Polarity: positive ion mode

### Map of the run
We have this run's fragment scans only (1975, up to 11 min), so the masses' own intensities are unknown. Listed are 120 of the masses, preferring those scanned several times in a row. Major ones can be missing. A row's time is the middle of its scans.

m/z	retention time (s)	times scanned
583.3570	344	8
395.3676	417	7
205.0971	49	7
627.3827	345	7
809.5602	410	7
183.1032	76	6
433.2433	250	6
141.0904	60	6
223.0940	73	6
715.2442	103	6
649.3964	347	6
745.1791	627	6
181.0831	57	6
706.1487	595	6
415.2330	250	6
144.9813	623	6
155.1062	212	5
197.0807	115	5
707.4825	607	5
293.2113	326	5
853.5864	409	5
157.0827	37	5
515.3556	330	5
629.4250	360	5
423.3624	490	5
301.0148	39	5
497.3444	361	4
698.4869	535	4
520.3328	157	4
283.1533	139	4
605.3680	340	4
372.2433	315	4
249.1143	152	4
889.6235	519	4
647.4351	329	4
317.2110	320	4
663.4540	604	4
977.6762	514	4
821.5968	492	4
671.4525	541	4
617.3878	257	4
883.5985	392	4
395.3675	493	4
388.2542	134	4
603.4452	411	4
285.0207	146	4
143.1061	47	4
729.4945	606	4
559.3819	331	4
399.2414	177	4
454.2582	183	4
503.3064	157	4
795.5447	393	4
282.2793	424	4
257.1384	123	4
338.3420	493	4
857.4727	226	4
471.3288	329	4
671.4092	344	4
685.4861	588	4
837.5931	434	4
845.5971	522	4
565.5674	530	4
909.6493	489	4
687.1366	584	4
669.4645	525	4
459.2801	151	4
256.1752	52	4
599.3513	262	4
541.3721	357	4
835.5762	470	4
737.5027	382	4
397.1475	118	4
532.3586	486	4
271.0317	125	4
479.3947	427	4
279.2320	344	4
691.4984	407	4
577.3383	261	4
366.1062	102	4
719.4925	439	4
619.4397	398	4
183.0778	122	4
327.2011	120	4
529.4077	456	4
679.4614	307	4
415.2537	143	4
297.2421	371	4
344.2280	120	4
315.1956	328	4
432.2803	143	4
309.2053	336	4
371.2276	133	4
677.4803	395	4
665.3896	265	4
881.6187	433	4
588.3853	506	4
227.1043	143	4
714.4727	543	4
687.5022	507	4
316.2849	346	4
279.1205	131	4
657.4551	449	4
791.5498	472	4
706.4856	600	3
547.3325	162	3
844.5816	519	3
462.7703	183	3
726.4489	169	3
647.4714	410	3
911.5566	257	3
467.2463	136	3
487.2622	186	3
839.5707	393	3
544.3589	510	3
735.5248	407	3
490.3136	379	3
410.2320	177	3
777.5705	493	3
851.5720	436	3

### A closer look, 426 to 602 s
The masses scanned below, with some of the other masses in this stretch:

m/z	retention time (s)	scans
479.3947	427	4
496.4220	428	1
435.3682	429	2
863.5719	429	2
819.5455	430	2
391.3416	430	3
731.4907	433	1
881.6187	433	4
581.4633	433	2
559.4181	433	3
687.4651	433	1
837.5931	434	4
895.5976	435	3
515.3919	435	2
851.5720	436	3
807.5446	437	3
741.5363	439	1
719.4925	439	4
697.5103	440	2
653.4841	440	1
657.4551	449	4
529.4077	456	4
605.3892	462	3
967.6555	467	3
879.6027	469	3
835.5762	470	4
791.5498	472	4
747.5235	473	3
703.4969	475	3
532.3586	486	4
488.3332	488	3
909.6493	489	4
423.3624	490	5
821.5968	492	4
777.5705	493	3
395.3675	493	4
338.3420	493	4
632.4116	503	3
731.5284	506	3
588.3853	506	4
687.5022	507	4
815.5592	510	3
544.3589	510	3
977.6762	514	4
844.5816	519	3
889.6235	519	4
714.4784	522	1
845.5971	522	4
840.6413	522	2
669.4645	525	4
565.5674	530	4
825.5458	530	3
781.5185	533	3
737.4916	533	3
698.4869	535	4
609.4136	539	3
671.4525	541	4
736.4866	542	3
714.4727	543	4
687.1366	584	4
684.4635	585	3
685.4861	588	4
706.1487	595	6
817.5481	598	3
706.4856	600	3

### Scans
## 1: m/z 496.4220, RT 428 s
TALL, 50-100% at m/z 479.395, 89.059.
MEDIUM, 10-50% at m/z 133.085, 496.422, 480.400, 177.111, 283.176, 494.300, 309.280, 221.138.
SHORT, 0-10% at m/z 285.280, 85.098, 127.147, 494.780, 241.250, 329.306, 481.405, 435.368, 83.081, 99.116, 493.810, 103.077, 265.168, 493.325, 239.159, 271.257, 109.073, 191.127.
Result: Tentative composition C26H58NO7+. A better scan would help confirm this.

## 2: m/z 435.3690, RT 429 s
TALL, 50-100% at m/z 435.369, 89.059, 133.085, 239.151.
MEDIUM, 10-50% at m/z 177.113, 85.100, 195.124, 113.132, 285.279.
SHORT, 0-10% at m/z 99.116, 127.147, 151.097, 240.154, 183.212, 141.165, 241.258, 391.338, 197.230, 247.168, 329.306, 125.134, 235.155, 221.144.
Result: Fragments with one fitting formula: 113.132 C8H17+, 99.116 C7H15+, 85.100 C6H13+. No formula scored well. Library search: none.

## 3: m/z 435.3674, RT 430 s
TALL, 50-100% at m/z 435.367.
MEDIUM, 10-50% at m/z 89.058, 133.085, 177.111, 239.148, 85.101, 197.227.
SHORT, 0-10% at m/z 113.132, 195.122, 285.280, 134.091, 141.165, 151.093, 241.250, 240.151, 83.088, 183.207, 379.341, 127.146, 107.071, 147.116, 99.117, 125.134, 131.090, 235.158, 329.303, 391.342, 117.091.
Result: C24H51O6+; most likely C24H50O6 as [M+H]+. No structure assigned. A better scan would help confirm this.
Candidates for C24H50O6 [M+H]+, with the chance of each:
  CCCCCCCCCCCCCCOCCOCCOCCOCCOCCO: 0.34
  CCCCCCCCOCCOCCOCCOCCOCCOCCCCCC: 0.17
  CCCCCCCCCCOCCOCCOCCOCCOCCOCCCC: 0.04
  CCCCCCCOCCOCCOCCOCCOCCOCCCCCCC: 0.04
  other: 0.41
Peak formulas, by exact mass:
  435.367 precursor
  329.303 C20H41O3+ (C4H10O3 lost)
  239.148 C10H23O6+ (C14H28 lost)
  195.122 C8H19O5+
  147.116 C11H15+
  117.091 C6H13O2+
  113.132 C8H17+
  99.117 C7H15+
  85.101 C6H13+

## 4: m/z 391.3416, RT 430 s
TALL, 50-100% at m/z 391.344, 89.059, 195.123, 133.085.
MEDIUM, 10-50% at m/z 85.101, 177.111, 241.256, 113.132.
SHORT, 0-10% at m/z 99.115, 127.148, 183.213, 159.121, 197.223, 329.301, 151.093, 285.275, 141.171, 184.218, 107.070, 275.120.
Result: Fragments with one fitting formula: 133.085 C6H13O3+, 127.148 C9H19+, 113.132 C8H17+, 89.059 C4H9O2+, 85.101 C6H13+. Commonly read as 133.085 (polyethylene glycol unit), 89.059 (polyethylene glycol unit), though other structures fit. No formula scored well. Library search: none.

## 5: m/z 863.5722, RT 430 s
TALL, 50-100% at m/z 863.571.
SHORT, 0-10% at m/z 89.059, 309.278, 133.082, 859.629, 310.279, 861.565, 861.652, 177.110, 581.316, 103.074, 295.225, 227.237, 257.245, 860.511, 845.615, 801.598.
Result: Tentative composition C45H83O15+.

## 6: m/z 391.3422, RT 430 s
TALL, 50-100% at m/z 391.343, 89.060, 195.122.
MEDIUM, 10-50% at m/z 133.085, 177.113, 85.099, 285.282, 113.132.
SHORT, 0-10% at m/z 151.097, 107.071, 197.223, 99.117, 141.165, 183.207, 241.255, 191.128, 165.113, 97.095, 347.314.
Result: Formula candidates: C22H47O5+ 0.57. Top candidate: [M+H]+ of C22H46O5. Assuming C22H47O5+: fragment formulas: 347.314 C20H43O4+, 195.122 C8H19O5+, 151.097 C6H15O4+, 113.132 C8H17+, 107.071 C4H11O3+, 99.117 C7H15+. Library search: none.

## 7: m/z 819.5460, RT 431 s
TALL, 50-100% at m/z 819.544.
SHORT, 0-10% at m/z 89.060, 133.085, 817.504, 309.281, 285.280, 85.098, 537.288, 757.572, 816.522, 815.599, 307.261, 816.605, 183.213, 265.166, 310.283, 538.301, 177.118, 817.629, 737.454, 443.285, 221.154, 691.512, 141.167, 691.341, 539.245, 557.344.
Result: Tentative composition C43H79O14+.

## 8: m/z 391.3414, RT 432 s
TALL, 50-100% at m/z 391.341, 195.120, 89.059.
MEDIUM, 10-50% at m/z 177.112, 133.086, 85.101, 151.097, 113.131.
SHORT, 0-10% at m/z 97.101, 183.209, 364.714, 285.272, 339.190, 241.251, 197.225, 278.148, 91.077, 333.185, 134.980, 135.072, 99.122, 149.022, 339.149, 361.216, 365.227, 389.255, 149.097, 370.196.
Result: C22H47O5+; most likely C22H46O5 as [M+H]+. No structure assigned. A better scan would help confirm this.
Candidates for C22H46O5 [M+H]+, with the chance of each:
  2-[2-[2-(2-tetradecoxyethoxy)ethoxy]ethoxy]ethanol, CCCCCCCCCCCCCCOCCOCCOCCOCCO: 0.27
  2-[2-[2-(2-tetradecan-6-yloxyethoxy)ethoxy]ethoxy]ethanol, CCCCCCCCC(CCCCC)OCCOCCOCCOCCO: 0.05
  1-[2-[2-[2-(2-hexoxyethoxy)ethoxy]ethoxy]ethoxy]octane, CCCCCCCCOCCOCCOCCOCCOCCCCCC: 0.05
  1-[2-[2-[2-(2-heptoxyethoxy)ethoxy]ethoxy]ethoxy]heptane, CCCCCCCOCCOCCOCCOCCOCCCCCCC: 0.04
  2-[2-[2-(2-tetradecan-4-yloxyethoxy)ethoxy]ethoxy]ethanol, CCCCCCCCCCC(CCC)OCCOCCOCCOCCO: 0.03
  other: 0.56
Peak formulas, by exact mass:
  391.341 precursor
  241.251 C16H33O+ (C6H14O4 lost)
  197.225 C14H29+ (C8H18O5 lost)
  183.209 C13H27+
  97.101 C7H13+
  85.101 C6H13+

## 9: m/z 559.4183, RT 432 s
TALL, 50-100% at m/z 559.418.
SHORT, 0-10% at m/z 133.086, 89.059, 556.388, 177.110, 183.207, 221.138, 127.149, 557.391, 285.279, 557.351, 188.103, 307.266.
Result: Tentative composition C29H60NaO8+. A better scan would help confirm this.

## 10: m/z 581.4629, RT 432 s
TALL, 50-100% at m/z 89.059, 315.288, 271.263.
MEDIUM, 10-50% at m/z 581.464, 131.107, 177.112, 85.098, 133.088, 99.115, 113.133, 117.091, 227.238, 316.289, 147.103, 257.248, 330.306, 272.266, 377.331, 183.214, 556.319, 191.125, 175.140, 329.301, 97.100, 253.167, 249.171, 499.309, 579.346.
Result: Tentative composition C31H65O9+. A better scan would help confirm this.

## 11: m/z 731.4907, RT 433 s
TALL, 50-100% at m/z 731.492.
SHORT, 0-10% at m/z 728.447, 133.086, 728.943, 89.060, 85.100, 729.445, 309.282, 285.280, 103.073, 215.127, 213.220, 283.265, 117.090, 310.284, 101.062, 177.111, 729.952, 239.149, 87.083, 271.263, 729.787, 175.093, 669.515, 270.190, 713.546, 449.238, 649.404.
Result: Fragments with one fitting formula: 133.086 C6H13O3+, 85.100 C6H13+. Commonly read as 133.086 (polyethylene glycol unit), though other structures fit. No formula scored well. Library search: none.

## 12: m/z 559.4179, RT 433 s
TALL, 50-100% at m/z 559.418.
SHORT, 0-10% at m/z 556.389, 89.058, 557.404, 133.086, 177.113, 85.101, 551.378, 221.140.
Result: Tentative composition C29H60NaO8+. A better scan would help confirm this.

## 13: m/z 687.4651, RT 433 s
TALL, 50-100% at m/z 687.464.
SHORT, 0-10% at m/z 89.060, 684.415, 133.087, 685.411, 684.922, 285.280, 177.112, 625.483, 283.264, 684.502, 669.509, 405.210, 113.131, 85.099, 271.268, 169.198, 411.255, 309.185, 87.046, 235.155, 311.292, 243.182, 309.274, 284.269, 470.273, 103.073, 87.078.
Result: Fragments with one fitting formula: 113.131 C8H17+, 89.060 C4H9O2+. Commonly read as 89.060 (polyethylene glycol unit), though other structures fit. No formula scored well. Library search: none.

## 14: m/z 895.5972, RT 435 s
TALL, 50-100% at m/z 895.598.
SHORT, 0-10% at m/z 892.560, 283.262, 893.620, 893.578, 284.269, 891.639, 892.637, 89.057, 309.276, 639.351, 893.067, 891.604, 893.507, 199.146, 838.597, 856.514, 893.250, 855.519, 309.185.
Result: Tentative composition C44H88NaO16+. This ion alone may not settle the call.

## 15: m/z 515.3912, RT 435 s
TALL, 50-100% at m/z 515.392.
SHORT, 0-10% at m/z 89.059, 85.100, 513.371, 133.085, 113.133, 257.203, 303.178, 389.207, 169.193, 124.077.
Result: Tentative composition C27H56NaO7+. A better scan would help confirm this.

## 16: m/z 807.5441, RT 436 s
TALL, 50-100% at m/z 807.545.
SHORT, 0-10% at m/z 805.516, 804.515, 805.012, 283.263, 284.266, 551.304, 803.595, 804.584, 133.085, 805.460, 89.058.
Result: Tentative composition C40H80NaO14+. This ion alone may not settle the call.

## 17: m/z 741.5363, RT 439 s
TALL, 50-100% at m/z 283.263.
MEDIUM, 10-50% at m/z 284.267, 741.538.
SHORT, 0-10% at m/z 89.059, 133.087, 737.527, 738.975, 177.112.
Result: [M+H]+ of C38H76O13; a weak lead is CCCCCCCCCCCCCCCC(=O)OCCOCCOCCOCCOCCOCCOCCOCCOCCOCCOCCO or something close to it.
Peak formulas, by exact mass:
  741.538 precursor
  283.263 C18H35O2+
  177.112 C8H17O4+
  89.059 C4H9O2+

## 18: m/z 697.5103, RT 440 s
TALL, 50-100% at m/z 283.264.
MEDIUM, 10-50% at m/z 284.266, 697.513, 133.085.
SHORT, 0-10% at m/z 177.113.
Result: Tentative composition C36H73O12+. This ion alone may not settle the call.

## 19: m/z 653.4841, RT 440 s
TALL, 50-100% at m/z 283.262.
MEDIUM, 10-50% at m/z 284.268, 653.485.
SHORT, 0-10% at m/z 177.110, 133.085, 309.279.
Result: [M+H]+ of C34H68O11; a weak lead is CCCCCCCCCCCCCCCC(=O)OCCOCCOCCOCCOCCOCCOCCOCCOCCO or something close to it.
Peak formulas, by exact mass:
  653.485 precursor
  283.262 C18H35O2+
  133.085 C6H13O3+

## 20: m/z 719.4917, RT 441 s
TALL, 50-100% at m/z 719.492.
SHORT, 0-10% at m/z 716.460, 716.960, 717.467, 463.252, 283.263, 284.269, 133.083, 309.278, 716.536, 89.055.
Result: Tentative composition C36H72NaO12+.

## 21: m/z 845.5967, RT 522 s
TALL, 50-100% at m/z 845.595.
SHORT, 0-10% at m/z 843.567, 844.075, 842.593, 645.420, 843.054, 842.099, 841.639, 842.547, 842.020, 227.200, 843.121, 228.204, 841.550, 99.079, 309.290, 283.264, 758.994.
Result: Tentative composition C44H86NaO13+. A better scan would help confirm this.

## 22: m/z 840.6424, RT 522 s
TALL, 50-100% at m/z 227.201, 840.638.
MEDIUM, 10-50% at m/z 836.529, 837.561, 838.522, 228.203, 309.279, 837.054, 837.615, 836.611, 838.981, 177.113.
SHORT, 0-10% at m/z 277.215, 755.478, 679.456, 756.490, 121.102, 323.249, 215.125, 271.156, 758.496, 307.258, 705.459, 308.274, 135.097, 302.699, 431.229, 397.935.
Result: Tentative composition C44H90NO13+. A better scan would help confirm this.

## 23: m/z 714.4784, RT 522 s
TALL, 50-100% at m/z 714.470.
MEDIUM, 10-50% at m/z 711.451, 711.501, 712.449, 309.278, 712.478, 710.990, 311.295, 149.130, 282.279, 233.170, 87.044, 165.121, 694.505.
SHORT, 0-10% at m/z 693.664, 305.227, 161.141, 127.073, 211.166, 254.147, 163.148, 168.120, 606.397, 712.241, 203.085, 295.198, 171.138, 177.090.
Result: Fragments with one fitting formula: 171.138 C10H19O2+, 163.148 C12H19+, 87.044 C4H7O2+. No formula scored well. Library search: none.

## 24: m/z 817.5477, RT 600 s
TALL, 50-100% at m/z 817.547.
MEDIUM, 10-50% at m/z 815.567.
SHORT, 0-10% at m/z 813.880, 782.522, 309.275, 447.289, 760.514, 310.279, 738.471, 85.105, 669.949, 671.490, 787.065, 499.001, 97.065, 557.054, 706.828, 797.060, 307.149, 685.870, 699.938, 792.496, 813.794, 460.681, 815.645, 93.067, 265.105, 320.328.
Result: Precursor loses C6H10O4 to 671.490. Fragments with one fitting formula: 97.065 C6H9O+. No formula scored well. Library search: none.

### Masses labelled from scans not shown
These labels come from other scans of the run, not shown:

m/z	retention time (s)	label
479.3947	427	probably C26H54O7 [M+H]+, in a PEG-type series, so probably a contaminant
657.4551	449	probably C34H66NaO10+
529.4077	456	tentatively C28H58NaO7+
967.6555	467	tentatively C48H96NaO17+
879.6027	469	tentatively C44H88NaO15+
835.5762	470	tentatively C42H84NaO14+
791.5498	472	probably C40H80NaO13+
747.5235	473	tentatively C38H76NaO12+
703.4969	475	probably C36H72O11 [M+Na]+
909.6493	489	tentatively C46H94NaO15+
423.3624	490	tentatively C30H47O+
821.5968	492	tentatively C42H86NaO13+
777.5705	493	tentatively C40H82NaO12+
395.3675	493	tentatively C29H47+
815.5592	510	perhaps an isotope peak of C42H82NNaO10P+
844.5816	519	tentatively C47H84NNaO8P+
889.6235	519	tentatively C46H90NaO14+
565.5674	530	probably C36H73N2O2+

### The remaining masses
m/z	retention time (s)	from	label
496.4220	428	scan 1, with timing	probably [M+NH4]+ of the molecule that gives 479.3947 (C26H54O7), in a PEG-type series, so probably a contaminant
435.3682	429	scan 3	probably C24H50O6 [M+H]+, in a PEG-type series, so probably a contaminant
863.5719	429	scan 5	tentatively C45H83O15+
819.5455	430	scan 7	tentatively C43H79O14+
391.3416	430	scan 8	probably C22H46O5 [M+H]+, in a PEG-type series, so probably a contaminant
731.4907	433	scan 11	no label
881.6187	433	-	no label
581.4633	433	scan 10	tentatively C31H65O9+
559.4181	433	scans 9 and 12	tentatively C29H60NaO8+, in a PEG-type series, so probably a contaminant
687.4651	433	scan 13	no label
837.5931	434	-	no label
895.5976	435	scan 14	tentatively C44H88NaO16+
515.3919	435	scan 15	tentatively C27H56NaO7+, in a PEG-type series, so probably a contaminant
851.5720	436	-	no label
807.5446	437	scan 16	tentatively C40H80NaO14+
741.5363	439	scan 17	tentatively CCCCCCCCCCCCCCCC(=O)OCCOCCOCCOCCOCCOCCOCCOCCOCCOCCOCCO or an isomer, C38H76O13 [M+H]+, usually a lab contaminant
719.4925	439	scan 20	tentatively C36H72NaO12+
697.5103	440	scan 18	tentatively C36H73O12+
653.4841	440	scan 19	tentatively CCCCCCCCCCCCCCCC(=O)OCCOCCOCCOCCOCCOCCOCCOCCOCCO or an isomer, C34H68O11 [M+H]+, usually a lab contaminant
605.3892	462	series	probably an ethoxylated polymer, one of a series with steps of C2H4O
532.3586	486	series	probably an ethoxylated polymer, one of a series with steps of C2H4O
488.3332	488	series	probably an ethoxylated polymer, one of a series with steps of C2H4O
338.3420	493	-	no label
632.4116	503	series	probably an ethoxylated polymer, one of a series with steps of C2H4O
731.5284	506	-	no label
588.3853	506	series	probably an ethoxylated polymer, one of a series with steps of C2H4O
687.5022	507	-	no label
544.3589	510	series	probably an ethoxylated polymer, one of a series with steps of C2H4O
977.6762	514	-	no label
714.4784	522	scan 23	no label
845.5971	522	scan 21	tentatively C44H86NaO13+
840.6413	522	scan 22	tentatively C44H90NO13+
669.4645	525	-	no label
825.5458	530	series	probably an ethoxylated polymer, one of a series with steps of C2H4O
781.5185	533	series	probably an ethoxylated polymer, one of a series with steps of C2H4O
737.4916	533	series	probably an ethoxylated polymer, one of a series with steps of C2H4O
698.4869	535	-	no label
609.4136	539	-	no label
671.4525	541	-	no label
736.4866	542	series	probably an ethoxylated polymer, one of a series with steps of C2H4O
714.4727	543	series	probably an ethoxylated polymer, one of a series with steps of C2H4O
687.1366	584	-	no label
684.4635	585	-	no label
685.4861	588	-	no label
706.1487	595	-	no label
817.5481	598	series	probably an ethoxylated polymer, one of a series with steps of C2H4O
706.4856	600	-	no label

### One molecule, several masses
- At 427 s, 2 masses probably come from one molecule, C26H54O7, in a PEG-type series, so probably a contaminant: 479.3947 [M+H]+ and 496.4220 [M+NH4]+.